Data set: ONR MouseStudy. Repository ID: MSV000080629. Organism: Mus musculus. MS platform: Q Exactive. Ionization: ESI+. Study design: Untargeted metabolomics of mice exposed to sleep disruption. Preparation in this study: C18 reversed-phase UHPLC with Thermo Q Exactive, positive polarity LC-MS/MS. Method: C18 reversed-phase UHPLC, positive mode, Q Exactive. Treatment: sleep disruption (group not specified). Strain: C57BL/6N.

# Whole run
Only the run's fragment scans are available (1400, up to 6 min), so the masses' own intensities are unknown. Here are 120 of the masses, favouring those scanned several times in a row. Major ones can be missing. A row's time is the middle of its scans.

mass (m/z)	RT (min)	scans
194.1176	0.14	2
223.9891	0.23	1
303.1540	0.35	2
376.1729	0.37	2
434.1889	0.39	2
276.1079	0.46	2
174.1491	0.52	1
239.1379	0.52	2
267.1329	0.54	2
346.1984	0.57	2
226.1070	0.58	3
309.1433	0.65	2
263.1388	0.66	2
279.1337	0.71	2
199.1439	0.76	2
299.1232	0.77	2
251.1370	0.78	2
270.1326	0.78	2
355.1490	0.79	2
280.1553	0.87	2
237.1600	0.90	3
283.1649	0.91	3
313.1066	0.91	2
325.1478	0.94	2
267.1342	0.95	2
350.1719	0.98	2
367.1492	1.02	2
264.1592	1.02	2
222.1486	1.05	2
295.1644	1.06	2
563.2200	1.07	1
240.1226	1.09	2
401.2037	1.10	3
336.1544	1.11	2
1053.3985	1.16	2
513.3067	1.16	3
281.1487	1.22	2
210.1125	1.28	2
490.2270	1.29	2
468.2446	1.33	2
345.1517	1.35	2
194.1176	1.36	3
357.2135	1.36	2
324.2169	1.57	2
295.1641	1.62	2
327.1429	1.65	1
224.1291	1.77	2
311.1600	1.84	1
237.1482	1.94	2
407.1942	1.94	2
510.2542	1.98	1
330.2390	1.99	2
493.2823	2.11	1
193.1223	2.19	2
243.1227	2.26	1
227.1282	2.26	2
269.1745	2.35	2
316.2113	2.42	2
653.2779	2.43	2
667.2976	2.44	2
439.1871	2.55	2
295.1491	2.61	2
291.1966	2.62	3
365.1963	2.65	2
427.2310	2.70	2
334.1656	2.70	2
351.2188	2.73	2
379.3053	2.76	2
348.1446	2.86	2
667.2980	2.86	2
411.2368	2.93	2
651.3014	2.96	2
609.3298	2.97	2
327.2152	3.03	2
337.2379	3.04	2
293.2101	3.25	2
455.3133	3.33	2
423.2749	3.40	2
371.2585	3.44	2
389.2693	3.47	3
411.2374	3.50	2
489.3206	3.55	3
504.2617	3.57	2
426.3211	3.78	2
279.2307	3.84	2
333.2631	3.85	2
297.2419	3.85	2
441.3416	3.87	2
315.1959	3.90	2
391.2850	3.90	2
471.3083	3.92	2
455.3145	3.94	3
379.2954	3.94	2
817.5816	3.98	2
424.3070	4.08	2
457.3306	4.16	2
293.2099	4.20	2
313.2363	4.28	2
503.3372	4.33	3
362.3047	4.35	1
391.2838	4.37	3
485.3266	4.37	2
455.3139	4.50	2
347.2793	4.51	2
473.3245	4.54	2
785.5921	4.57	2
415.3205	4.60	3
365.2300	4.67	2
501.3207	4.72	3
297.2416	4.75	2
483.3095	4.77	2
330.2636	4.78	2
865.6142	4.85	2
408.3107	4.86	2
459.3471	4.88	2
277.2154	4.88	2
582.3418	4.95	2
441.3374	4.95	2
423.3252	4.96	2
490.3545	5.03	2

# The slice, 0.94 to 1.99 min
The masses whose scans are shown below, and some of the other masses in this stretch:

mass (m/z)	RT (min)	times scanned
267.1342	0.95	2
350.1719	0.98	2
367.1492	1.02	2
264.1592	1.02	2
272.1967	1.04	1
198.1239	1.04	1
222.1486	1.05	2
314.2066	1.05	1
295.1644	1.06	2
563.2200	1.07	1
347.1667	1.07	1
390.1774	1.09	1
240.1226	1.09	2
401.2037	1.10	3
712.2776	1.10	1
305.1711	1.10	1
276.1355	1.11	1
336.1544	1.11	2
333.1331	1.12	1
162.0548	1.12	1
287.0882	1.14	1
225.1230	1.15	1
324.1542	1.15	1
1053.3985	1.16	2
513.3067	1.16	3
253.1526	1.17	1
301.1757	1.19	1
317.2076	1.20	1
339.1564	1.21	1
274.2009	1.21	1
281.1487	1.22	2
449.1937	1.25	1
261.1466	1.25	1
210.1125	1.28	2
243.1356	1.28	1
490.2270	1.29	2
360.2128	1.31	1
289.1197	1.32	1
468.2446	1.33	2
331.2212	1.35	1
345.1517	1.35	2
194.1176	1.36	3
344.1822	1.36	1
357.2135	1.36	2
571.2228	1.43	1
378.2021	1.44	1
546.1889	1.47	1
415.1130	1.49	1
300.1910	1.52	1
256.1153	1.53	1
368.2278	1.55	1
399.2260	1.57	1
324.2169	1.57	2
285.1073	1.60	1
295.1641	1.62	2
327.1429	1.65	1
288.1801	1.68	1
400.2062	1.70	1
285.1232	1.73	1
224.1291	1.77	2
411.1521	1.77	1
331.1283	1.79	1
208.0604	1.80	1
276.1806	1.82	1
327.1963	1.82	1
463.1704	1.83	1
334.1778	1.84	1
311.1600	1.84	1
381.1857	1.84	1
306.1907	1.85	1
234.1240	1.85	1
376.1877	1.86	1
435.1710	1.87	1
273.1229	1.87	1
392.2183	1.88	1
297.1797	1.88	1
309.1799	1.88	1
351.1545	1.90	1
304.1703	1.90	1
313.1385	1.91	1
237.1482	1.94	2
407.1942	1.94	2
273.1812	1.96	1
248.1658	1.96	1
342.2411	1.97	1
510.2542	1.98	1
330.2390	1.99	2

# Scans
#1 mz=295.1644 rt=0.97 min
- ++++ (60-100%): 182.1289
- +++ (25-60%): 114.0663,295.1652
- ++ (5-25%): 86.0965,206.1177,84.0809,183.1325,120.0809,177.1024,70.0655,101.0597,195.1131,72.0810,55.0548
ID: C15H23N2O4+; most likely C15H22N2O4 as [M+H]+. No structure assigned.
Fragment ions: 295.1652 = C15H23N2O4+ (precursor) | 206.1177 = C12H16NO2+ | 195.1131 = C10H15N2O2+ | 177.1024 = C10H13N2O+ | 120.0809 = C8H10N+ | 101.0597 = C5H9O2+ | 86.0965 = C5H12N+ | 84.0809 = C5H10N+ | 72.0810 = C4H10N+ | 70.0655 = C4H8N+ | 55.0548 = C4H7+

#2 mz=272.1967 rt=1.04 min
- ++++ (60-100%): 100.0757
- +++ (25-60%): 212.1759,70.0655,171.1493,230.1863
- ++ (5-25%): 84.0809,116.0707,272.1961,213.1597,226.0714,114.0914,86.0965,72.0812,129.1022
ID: [M+H]+ of C13H25N3O3; best candidate, uncertain: N-[4-[3-acetamidopropyl(acetyl)amino]butyl]acetamide, CC(=O)NCCCCN(CCCNC(C)=O)C(C)=O. Class: Carboxylic acids and derivatives.
Ranked candidates for C13H25N3O3 [M+H]+: N-[4-[3-acetamidopropyl(acetyl)amino]butyl]acetamide, CC(=O)NCCCCN(CCCNC(C)=O)C(C)=O: 0.53 | none of these: 0.47
Fragment ions: 272.1961 = C13H26N3O3+ (precursor) | 230.1863 = C11H24N3O2+ | 213.1597 = C11H21N2O2+ | 212.1759 = C11H22N3O+ | 171.1493 = C9H19N2O+ | 129.1022 = C6H13N2O+ | 116.0707 = C5H10NO2+ | 114.0914 = C6H12NO+ | 100.0757 = C5H10NO+ | 86.0965 = C5H12N+ | 84.0809 = C5H10N+ | 72.0812 = C4H10N+ | 70.0655 = C4H8N+

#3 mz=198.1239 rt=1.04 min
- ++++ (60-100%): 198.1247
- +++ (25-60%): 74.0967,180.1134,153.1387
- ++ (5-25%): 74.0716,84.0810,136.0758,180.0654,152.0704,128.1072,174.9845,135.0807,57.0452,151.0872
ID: Best ion formula, uncertain: C9H16N3O2+.
Fragment ions: 198.1247 = C9H16N3O2+ (precursor) | 180.1134 = C9H14N3O+ | 152.0704 = C8H10NO2+ | 151.0872 = C8H11N2O+ | 136.0758 = C8H10NO+ | 128.1072 = C7H14NO+ | 84.0810 = C5H10N+ | 74.0967 = C4H12N+ | 57.0452 = C2H5N2+

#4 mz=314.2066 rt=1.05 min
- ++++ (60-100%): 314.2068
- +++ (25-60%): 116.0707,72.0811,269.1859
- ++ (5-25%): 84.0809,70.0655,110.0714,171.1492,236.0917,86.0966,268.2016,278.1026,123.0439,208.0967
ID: C15H28N3O4+; most likely C15H27N3O4 as [M+H]+. No structure assigned.
Ranked candidates for C15H27N3O4 [M+H]+: Val-Val-Pro, CC(C)C(N)C(=O)NC(C(=O)N1CCCC1C(=O)O)C(C)C: 0.10 | none of these: 0.90
Fragment ions: 314.2068 = C15H28N3O4+ (precursor) | 269.1859 = C14H25N2O3+ | 268.2016 = C14H26N3O2+ | 171.1492 = C9H19N2O+ | 123.0439 = C7H7O2+ | 116.0707 = C5H10NO2+ | 110.0714 = C5H8N3+ | 86.0966 = C5H12N+ | 84.0809 = C5H10N+ | 72.0811 = C4H10N+ | 70.0655 = C4H8N+

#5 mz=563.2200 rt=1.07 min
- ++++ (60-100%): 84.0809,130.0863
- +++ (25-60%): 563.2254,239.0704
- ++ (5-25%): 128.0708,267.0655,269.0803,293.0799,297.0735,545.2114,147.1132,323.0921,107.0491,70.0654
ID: C27H35N2O11+; most likely C27H34N2O11 as [M+H]+. No structure assigned.
Fragment ions: 563.2254 = C27H35N2O11+ (precursor) | 545.2114 = C27H33N2O10+ | 323.0921 = C19H15O5+ | 297.0735 = C12H13N2O7+ | 293.0799 = C18H13O4+ | 269.0803 = C16H13O4+ | 267.0655 = C16H11O4+ | 239.0704 = C15H11O3+ | 147.1132 = C6H15N2O2+ | 130.0863 = C6H12NO2+ | 128.0708 = C6H10NO2+ | 107.0491 = C7H7O+ | 84.0809 = C5H10N+ | 70.0654 = C4H8N+

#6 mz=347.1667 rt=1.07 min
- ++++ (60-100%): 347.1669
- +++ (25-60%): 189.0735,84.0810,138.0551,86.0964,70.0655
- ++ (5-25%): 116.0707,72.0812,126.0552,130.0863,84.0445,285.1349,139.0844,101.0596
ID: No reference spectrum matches. Formula: undetermined. Small ions: 116.0707 C5H10NO2+, 86.0964 C5H12N+, 84.0810 C5H10N+, 84.0445 C4H6NO+, 72.0812 C4H10N+, 70.0655 C4H8N+. Possible markers: 86.0964 (leucine or isoleucine immonium), 84.0810 (lysine or pipecolate immonium), 84.0445 (glutamate or glutamine fragment).

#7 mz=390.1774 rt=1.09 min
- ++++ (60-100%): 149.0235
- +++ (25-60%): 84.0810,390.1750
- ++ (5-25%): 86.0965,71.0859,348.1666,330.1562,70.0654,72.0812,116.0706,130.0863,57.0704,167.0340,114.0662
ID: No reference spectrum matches. Formula: undetermined. Neutral losses: C2H2O to 348.1666, C2H4O2 to 330.1562. Small ions: 116.0706 C5H10NO2+, 86.0965 C5H12N+, 84.0810 C5H10N+, 72.0812 C4H10N+, 71.0859 C5H11+, 70.0654 C4H8N+, 57.0704 C4H9+. Possible markers: 86.0965 (leucine or isoleucine immonium), 84.0810 (lysine or pipecolate immonium).

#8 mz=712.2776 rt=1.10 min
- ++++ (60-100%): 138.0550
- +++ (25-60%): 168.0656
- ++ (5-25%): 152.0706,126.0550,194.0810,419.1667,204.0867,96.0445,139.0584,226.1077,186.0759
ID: C28H46N3O18+; most likely C28H45N3O18 as [M+H]+. No structure assigned.
Fragment ions: 419.1667 = C17H27N2O10+ | 226.1077 = C11H16NO4+ | 204.0867 = C8H14NO5+ | 194.0810 = C10H12NO3+ | 186.0759 = C8H12NO4+ | 168.0656 = C8H10NO3+ | 152.0706 = C8H10NO2+ | 138.0550 = C7H8NO2+ | 126.0550 = C6H8NO2+ | 96.0445 = C5H6NO+

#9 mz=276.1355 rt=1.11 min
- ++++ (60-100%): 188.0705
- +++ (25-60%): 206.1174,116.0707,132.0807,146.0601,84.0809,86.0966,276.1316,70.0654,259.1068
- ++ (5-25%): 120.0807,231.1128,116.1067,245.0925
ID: C14H18N3O3+; most likely C14H17N3O3 as [M+H]+. No structure assigned. A better scan would help confirm this.
Ranked candidates for C14H17N3O3 [M+H]+: tryptophylalanine, CC(NC(=O)C(N)Cc1c[nH]c2ccccc12)C(=O)O: 0.45 | Alanyl-tryptophan, CC(N)C(=O)NC(Cc1c[nH]c2ccccc12)C(=O)O: 0.03 | none of these: 0.52
Fragment ions: 276.1316 = C14H18N3O3+ (precursor) | 259.1068 = C14H15N2O3+ | 245.0925 = C13H13N2O3+ | 231.1128 = C13H15N2O2+ | 206.1174 = C12H16NO2+ | 188.0705 = C11H10NO2+ | 146.0601 = C9H8NO+ | 132.0807 = C9H10N+ | 120.0807 = C8H10N+ | 116.1067 = C6H14NO+ | 116.0707 = C5H10NO2+ | 86.0966 = C5H12N+ | 84.0809 = C5H10N+ | 70.0654 = C4H8N+

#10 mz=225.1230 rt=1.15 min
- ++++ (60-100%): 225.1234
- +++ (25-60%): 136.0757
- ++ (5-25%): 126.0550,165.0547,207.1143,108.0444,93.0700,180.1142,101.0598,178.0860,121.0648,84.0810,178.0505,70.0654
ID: Best ion formula, uncertain: C11H17N2O3+.
Fragment ions: 225.1234 = C11H17N2O3+ (precursor) | 207.1143 = C11H15N2O2+ | 178.0860 = C10H12NO2+ | 165.0547 = C9H9O3+ | 136.0757 = C8H10NO+ | 126.0550 = C6H8NO2+ | 121.0648 = C8H9O+ | 108.0444 = C6H6NO+ | 101.0598 = C5H9O2+ | 93.0700 = C7H9+ | 84.0810 = C5H10N+ | 70.0654 = C4H8N+

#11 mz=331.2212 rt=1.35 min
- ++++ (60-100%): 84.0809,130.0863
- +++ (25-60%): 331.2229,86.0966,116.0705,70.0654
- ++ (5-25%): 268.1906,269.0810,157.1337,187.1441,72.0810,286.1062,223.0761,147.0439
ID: Best ion formula, uncertain: C16H31N2O5+. A better scan would help confirm this.
Fragment ions: 331.2229 = C16H31N2O5+ (precursor) | 268.1906 = C15H26NO3+ | 187.1441 = C9H19N2O2+ | 157.1337 = C8H17N2O+ | 147.0439 = C9H7O2+ | 130.0863 = C6H12NO2+ | 116.0705 = C5H10NO2+ | 86.0966 = C5H12N+ | 84.0809 = C5H10N+ | 72.0810 = C4H10N+ | 70.0654 = C4H8N+

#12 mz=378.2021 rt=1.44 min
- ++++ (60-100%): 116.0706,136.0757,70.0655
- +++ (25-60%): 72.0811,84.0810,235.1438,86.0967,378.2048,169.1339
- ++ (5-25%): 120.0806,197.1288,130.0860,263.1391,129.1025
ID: [M+H]+ of C19H27N3O5; a weak lead is Val-Tyr-Pro, CC(C)C(N)C(=O)NC(Cc1ccc(O)cc1)C(=O)N1CCCC1C(=O)O or something close to it. Class: Carboxylic acids and derivatives.
Ranked candidates for C19H27N3O5 [M+H]+: Val-Tyr-Pro, CC(C)C(N)C(=O)NC(Cc1ccc(O)cc1)C(=O)N1CCCC1C(=O)O: 0.25 | Tyr-Val-Pro, CC(C)C(NC(=O)C(N)Cc1ccc(O)cc1)C(=O)N1CCCC1C(=O)O: 0.21 | none of these: 0.54
Fragment ions: 378.2048 = C19H28N3O5+ (precursor) | 263.1391 = C14H19N2O3+ | 235.1438 = C13H19N2O2+ | 197.1288 = C10H17N2O2+ | 169.1339 = C9H17N2O+ | 136.0757 = C8H10NO+ | 130.0860 = C6H12NO2+ | 129.1025 = C6H13N2O+ | 120.0806 = C8H10N+ | 116.0706 = C5H10NO2+ | 86.0967 = C5H12N+ | 84.0810 = C5H10N+ | 72.0811 = C4H10N+ | 70.0655 = C4H8N+

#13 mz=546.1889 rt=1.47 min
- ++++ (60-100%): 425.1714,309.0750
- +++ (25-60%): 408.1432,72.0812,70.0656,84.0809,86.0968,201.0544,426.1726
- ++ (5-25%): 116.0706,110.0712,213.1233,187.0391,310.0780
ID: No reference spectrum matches. Formula: undetermined. Small ions: 116.0706 C5H10NO2+, 86.0968 C5H12N+, 84.0809 C5H10N+, 72.0812 C4H10N+, 70.0656 C4H8N+. Possible markers: 86.0968 (leucine or isoleucine immonium), 84.0809 (lysine or pipecolate immonium), 70.0656 (proline immonium).

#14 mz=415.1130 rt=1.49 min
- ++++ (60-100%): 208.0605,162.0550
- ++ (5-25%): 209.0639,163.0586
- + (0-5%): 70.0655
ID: The ion is C20H19N2O8+.
Fragment ions: 208.0605 = C10H10NO4+ | 162.0550 = C9H8NO2+ | 70.0655 = C4H8N+

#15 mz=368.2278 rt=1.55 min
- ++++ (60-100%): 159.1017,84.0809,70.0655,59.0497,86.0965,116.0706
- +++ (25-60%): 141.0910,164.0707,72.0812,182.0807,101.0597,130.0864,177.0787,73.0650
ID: Best ion formula, uncertain: C16H34NO8+. The call may need more than this one scan.
Fragment ions: 182.0807 = C9H12NO3+ | 177.0787 = C10H11NO2+• | 164.0707 = C9H10NO2+ | 159.1017 = C8H15O3+ | 141.0910 = C8H13O2+ | 101.0597 = C5H9O2+ | 73.0650 = C4H9O+ | 59.0497 = C3H7O+

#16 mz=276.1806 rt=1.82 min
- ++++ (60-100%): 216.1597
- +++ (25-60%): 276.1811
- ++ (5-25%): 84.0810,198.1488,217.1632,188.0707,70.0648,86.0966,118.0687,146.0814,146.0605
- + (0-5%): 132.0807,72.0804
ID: C13H26NO5+; most likely C13H25NO5 as [M+H]+. No structure assigned.
Fragment ions: 276.1811 = C13H26NO5+ (precursor) | 216.1597 = C11H22NO3+ | 198.1488 = C11H20NO2+ | 146.0814 = C6H12NO3+ | 146.0605 = C9H8NO+ | 132.0807 = C9H10N+ | 86.0966 = C5H12N+ | 84.0810 = C5H10N+ | 72.0804 = C4H10N+ | 70.0648 = C4H8N+

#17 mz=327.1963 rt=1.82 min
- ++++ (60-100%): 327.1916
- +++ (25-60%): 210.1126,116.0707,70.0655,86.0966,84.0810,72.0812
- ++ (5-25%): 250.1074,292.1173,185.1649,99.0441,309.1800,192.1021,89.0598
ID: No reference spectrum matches. Formula: undetermined. Small ions: 116.0707 C5H10NO2+, 89.0598 C4H9O2+, 86.0966 C5H12N+, 84.0810 C5H10N+, 72.0812 C4H10N+, 70.0655 C4H8N+. Possible markers: 89.0598 (polyethylene glycol unit), 86.0966 (leucine or isoleucine immonium), 84.0810 (lysine or pipecolate immonium).

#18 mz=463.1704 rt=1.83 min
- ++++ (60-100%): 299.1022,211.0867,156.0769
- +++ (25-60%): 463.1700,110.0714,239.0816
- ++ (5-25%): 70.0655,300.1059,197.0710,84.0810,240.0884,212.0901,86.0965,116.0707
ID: Reads as metal adduct ion.

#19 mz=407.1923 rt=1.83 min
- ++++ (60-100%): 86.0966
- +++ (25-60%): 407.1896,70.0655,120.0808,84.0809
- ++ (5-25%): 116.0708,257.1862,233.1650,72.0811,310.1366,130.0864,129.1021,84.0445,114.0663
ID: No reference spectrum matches. Ranked ion formulas (unconfirmed): C19H27N4O6+, score 0.18. Small ions: 120.0808 C8H10N+, 116.0708 C5H10NO2+, 86.0966 C5H12N+, 84.0809 C5H10N+, 84.0445 C4H6NO+, 72.0811 C4H10N+, 70.0655 C4H8N+. Possible markers: 120.0808 (phenylalanine immonium), 86.0966 (leucine or isoleucine immonium), 84.0809 (lysine or pipecolate immonium).

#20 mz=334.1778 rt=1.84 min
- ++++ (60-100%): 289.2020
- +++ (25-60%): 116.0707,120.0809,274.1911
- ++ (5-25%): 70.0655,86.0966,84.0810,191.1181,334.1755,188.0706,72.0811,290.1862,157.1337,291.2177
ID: C14H28N3O4S+; most likely C14H27N3O4S as [M+H]+. No structure assigned. A better scan would help confirm this.
Ranked candidates for C14H27N3O4S [M+H]+: Ala-Ile-Met, CCC(C)C(NC(=O)C(C)N)C(=O)NC(CCSC)C(=O)O: 0.29 | Ala-Leu-Met, CSCCC(NC(=O)C(CC(C)C)NC(=O)C(C)N)C(=O)O: 0.07 | none of these: 0.64
Fragment ions: 191.1181 = C11H15N2O+ | 157.1337 = C8H17N2O+ | 120.0809 = C8H10N+ | 116.0707 = C5H10NO2+ | 86.0966 = C5H12N+ | 84.0810 = C5H10N+ | 72.0811 = C4H10N+ | 70.0655 = C4H8N+

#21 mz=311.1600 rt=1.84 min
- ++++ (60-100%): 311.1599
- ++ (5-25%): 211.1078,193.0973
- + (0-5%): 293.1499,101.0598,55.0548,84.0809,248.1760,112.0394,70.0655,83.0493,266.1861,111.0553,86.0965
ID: Best ion formula, uncertain: C15H23N2O5+.
Ranked candidates for C15H22N2O5 [M+H]+: 5-[[3-(4-carboxybutoxy)-2-pyridinyl]amino]pentanoic acid, O=C(O)CCCCNc1ncccc1OCCCCC(=O)O: 0.31 | O=C(O)CCCCN(CCCCC(=O)O)c1ncccc1O (in silico): 0.03 | none of these: 0.66
Fragment ions: 311.1599 = C15H23N2O5+ (precursor) | 293.1499 = C15H21N2O4+ | 211.1078 = C10H15N2O3+ | 193.0973 = C10H13N2O2+ | 112.0394 = C5H6NO2+ | 111.0553 = C5H7N2O+ | 101.0598 = C5H9O2+ | 86.0965 = C5H12N+ | 84.0809 = C5H10N+ | 83.0493 = C5H7O+ | 70.0655 = C4H8N+ | 55.0548 = C4H7+

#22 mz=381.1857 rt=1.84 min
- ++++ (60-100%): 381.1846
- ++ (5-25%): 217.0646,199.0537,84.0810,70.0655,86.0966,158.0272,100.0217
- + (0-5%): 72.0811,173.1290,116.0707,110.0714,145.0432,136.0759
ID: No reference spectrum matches. Formula: undetermined. Small ions: 116.0707 C5H10NO2+, 86.0966 C5H12N+, 84.0810 C5H10N+, 72.0811 C4H10N+, 70.0655 C4H8N+. Possible markers: 86.0966 (leucine or isoleucine immonium), 84.0810 (lysine or pipecolate immonium), 70.0655 (proline immonium).

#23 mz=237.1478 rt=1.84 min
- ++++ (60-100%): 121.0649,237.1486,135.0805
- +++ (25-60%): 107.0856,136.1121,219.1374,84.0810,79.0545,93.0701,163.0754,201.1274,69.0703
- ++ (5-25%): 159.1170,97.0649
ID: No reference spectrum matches. Formula: undetermined. Neutral losses: H2O to 219.1374, 2 H2O to 201.1274. Small ions: 159.1170 C12H15+, 107.0856 C8H11+, 93.0701 C7H9+, 84.0810 C5H10N+, 79.0545 C6H7+, 69.0703 C5H9+. Possible markers: 84.0810 (lysine or pipecolate immonium).

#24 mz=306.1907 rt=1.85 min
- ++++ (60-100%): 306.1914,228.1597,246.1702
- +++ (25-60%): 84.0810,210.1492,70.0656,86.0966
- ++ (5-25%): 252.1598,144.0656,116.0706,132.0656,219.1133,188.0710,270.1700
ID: C14H28NO6+; most likely C14H27NO6 as [M+H]+. No structure assigned.
Fragment ions: 306.1914 = C14H28NO6+ (precursor) | 270.1700 = C14H24NO4+ | 252.1598 = C14H22NO3+ | 246.1702 = C12H24NO4+ | 228.1597 = C12H22NO3+ | 210.1492 = C12H20NO2+ | 144.0656 = C6H10NO3+ | 132.0656 = C5H10NO3+ | 116.0706 = C5H10NO2+ | 86.0966 = C5H12N+ | 84.0810 = C5H10N+ | 70.0656 = C4H8N+

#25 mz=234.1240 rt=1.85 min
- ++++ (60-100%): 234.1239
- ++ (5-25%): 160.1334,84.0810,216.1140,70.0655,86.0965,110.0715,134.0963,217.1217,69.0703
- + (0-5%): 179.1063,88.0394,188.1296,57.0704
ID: Best ion formula, uncertain: C12H16N3O2+. A better scan would help confirm this.
Fragment ions: 234.1239 = C12H16N3O2+ (precursor) | 217.1217 = C12H15N3O+• | 216.1140 = C12H14N3O+ | 179.1063 = C11H15O2+ | 134.0963 = C9H12N+ | 110.0715 = C5H8N3+ | 88.0394 = C3H6NO2+ | 86.0965 = C5H12N+ | 84.0810 = C5H10N+ | 70.0655 = C4H8N+ | 69.0703 = C5H9+ | 57.0704 = C4H9+

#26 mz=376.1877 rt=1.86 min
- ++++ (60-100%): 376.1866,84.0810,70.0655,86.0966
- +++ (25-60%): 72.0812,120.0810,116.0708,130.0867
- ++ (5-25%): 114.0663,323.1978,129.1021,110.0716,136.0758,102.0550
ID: C19H26N3O5+; most likely C19H25N3O5 as [M+H]+. No structure assigned. A better scan would help confirm this.
Fragment ions: 376.1866 = C19H26N3O5+ (precursor) | 136.0758 = C8H10NO+ | 130.0867 = C6H12NO2+ | 129.1021 = C6H13N2O+ | 120.0810 = C8H10N+ | 116.0708 = C5H10NO2+ | 114.0663 = C4H8N3O+ | 110.0716 = C5H8N3+ | 102.0550 = C4H8NO2+ | 86.0966 = C5H12N+ | 84.0810 = C5H10N+ | 72.0812 = C4H10N+ | 70.0655 = C4H8N+

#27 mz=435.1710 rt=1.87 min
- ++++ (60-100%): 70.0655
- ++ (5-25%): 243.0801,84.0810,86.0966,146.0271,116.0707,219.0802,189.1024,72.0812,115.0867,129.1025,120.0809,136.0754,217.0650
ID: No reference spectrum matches. Ranked ion formulas (unconfirmed): C28H23N2O3+, score 0.65; C20H27N4O5S+, score 0.21. If right, neutral C28H22N2O3, [M+H]+. If C28H23N2O3+: peaks explained: 243.0801 C18H11O+, 219.0802 C16H11O+, 217.0650 C16H9O+, 189.1024 C11H13N2O+, 136.0754 C8H10NO+, 120.0809 C8H10N+, 116.0707 C5H10NO2+, 115.0867 C5H11N2O+, 84.0810 C5H10N+, 72.0812 C4H10N+, 70.0655 C4H8N+.

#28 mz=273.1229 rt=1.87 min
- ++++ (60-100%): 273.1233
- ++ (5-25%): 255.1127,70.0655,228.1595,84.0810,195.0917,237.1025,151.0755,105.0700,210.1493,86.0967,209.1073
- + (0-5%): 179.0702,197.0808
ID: Best ion formula, uncertain: C15H17N2O3+.
Fragment ions: 273.1233 = C15H17N2O3+ (precursor) | 255.1127 = C15H15N2O2+ | 237.1025 = C15H13N2O+ | 209.1073 = C14H13N2+ | 195.0917 = C13H11N2+ | 179.0702 = C10H11O3+ | 151.0755 = C9H11O2+ | 105.0700 = C8H9+ | 86.0967 = C5H12N+ | 84.0810 = C5H10N+ | 70.0655 = C4H8N+

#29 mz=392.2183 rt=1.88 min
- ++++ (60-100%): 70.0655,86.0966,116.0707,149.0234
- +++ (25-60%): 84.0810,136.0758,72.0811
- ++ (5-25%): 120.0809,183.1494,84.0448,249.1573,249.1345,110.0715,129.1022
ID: [M+H]+ of C20H29N3O5; a weak lead is Ile-Tyr-Pro, CCC(C)C(N)C(=O)NC(Cc1ccc(O)cc1)C(=O)N1CCCC1C(=O)O or something close to it. Class: Carboxylic acids and derivatives.
Ranked candidates for C20H29N3O5 [M+H]+: Ile-Tyr-Pro, CCC(C)C(N)C(=O)NC(Cc1ccc(O)cc1)C(=O)N1CCCC1C(=O)O: 0.11 | Leu-Tyr-Pro, CC(C)CC(N)C(=O)NC(Cc1ccc(O)cc1)C(=O)N1CCCC1C(=O)O: 0.09 | none of these: 0.80
Fragment ions: 249.1345 = C14H19NO3+• | 183.1494 = C10H19N2O+ | 149.0234 = C8H5O3+ | 136.0758 = C8H10NO+ | 129.1022 = C6H13N2O+ | 120.0809 = C8H10N+ | 116.0707 = C5H10NO2+ | 110.0715 = C5H8N3+ | 86.0966 = C5H12N+ | 84.0810 = C5H10N+ | 84.0448 = C4H6NO+ | 72.0811 = C4H10N+ | 70.0655 = C4H8N+

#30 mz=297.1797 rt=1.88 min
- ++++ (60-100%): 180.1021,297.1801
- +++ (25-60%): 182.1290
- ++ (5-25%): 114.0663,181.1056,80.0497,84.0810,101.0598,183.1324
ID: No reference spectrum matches. Ranked ion formulas (unconfirmed): C15H25N2O4+, score 0.49. Small ions: 84.0810 C5H10N+, 80.0497 C5H6N+.

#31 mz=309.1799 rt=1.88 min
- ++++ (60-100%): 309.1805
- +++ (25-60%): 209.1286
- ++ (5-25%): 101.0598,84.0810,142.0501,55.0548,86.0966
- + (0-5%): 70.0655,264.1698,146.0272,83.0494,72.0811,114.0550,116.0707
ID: C16H25N2O4+; most likely C16H24N2O4 as [M+H]+. No structure assigned. A better scan would help confirm this.
Fragment ions: 309.1805 = C16H25N2O4+ (precursor) | 209.1286 = C11H17N2O2+ | 142.0501 = C6H8NO3+ | 116.0707 = C5H10NO2+ | 114.0550 = C5H8NO2+ | 101.0598 = C5H9O2+ | 86.0966 = C5H12N+ | 84.0810 = C5H10N+ | 83.0494 = C5H7O+ | 72.0811 = C4H10N+ | 70.0655 = C4H8N+ | 55.0548 = C4H7+

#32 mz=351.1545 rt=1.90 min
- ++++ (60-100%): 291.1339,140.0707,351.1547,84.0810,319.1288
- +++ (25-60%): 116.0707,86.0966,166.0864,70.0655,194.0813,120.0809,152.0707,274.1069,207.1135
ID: Best ion formula, uncertain: C17H23N2O6+.
Fragment ions: 351.1547 = C17H23N2O6+ (precursor) | 319.1288 = C16H19N2O5+ | 291.1339 = C15H19N2O4+ | 274.1069 = C15H16NO4+ | 207.1135 = C11H15N2O2+ | 194.0813 = C10H12NO3+ | 166.0864 = C9H12NO2+ | 152.0707 = C8H10NO2+ | 140.0707 = C7H10NO2+ | 120.0809 = C8H10N+ | 116.0707 = C5H10NO2+ | 86.0966 = C5H12N+ | 84.0810 = C5H10N+ | 70.0655 = C4H8N+

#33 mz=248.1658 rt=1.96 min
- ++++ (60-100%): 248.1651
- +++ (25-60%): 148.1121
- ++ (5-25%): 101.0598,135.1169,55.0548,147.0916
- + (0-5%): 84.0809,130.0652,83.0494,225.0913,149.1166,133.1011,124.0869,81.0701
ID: The ion is C15H22NO2+.
Fragment ions: 248.1651 = C15H22NO2+ (precursor) | 148.1121 = C10H14N+ | 135.1169 = C10H15+ | 130.0652 = C9H8N+ | 101.0598 = C5H9O2+ | 84.0809 = C5H10N+ | 83.0494 = C5H7O+ | 81.0701 = C6H9+ | 55.0548 = C4H7+

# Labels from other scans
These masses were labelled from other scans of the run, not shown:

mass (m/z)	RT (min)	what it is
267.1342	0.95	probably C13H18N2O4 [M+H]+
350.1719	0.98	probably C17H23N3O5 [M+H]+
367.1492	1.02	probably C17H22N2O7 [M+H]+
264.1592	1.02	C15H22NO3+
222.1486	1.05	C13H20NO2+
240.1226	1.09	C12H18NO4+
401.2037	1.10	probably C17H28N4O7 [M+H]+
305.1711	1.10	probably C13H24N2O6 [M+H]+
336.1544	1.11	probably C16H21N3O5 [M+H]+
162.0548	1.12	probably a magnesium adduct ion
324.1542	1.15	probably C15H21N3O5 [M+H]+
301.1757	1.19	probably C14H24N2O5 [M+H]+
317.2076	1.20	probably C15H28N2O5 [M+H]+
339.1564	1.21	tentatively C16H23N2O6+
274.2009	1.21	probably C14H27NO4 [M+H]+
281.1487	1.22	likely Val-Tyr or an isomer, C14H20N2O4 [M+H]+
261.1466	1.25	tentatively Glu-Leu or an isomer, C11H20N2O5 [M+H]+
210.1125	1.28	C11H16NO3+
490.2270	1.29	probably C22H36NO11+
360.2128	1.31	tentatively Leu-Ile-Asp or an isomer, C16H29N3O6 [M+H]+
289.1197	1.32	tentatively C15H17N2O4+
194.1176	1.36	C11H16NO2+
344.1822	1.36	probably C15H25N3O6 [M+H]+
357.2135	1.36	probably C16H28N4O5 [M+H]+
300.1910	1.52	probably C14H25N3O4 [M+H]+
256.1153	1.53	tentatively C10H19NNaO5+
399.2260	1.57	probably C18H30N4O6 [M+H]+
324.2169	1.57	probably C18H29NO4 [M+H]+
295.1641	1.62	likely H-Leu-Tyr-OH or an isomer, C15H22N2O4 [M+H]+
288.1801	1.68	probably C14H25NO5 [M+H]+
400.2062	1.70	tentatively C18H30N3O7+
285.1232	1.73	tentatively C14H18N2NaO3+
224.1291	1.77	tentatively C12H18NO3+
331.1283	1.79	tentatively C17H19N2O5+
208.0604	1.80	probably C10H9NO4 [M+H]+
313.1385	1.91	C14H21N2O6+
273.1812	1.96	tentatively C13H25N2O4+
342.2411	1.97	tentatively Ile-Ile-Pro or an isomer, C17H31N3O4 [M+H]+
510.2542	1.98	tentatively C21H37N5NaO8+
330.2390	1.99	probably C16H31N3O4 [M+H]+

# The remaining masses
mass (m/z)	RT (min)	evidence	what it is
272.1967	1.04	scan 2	tentatively N-[4-[3-acetamidopropyl(acetyl)amino]butyl]acetamide, C13H25N3O3 [M+H]+
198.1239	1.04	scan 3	tentatively C9H16N3O2+
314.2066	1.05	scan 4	probably C15H27N3O4 [M+H]+
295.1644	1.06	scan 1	probably C15H22N2O4 [M+H]+
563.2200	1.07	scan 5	probably C27H34N2O11 [M+H]+
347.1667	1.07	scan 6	unlabelled
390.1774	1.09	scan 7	unlabelled
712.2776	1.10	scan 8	probably C28H45N3O18 [M+H]+
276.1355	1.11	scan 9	probably C14H17N3O3 [M+H]+
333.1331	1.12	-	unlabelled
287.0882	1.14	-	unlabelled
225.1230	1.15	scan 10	tentatively C11H17N2O3+
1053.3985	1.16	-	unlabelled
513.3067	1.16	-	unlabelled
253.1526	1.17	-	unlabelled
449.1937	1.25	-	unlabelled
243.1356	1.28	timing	probably [M+H-H2O]+ of the molecule that gives 261.1466 (tentatively Glu-Leu or an isomer)
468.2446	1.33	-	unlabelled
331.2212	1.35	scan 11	tentatively C16H31N2O5+
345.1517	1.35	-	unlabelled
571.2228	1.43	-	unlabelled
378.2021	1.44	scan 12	tentatively Val-Tyr-Pro or an isomer, C19H27N3O5 [M+H]+
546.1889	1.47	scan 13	unlabelled
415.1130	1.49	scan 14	C20H19N2O8+
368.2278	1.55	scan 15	tentatively C16H34NO8+
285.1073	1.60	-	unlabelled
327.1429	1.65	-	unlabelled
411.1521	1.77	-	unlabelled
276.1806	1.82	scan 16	probably C13H25NO5 [M+H]+
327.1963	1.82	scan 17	unlabelled
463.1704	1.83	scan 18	probably a metal adduct ion
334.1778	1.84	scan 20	probably C14H27N3O4S [M+H]+
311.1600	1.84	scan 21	tentatively C15H23N2O5+
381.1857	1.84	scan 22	unlabelled
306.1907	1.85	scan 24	probably C14H27NO6 [M+H]+
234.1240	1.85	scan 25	tentatively C12H16N3O2+
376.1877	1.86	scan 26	probably C19H25N3O5 [M+H]+
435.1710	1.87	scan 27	unlabelled
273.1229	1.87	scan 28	tentatively C15H17N2O3+
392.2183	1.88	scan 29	tentatively Ile-Tyr-Pro or an isomer, C20H29N3O5 [M+H]+
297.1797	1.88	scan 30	unlabelled
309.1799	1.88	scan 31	probably C16H24N2O4 [M+H]+
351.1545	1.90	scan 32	tentatively C17H23N2O6+
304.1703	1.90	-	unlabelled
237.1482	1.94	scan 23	unlabelled
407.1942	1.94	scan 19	unlabelled
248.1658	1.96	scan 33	C15H22NO2+

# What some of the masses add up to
- At 1.25 min, 2 masses probably come from one molecule, tentatively Glu-Leu or an isomer (C11H20N2O5): 261.1466 [M+H]+ and 243.1356 [M+H-H2O]+.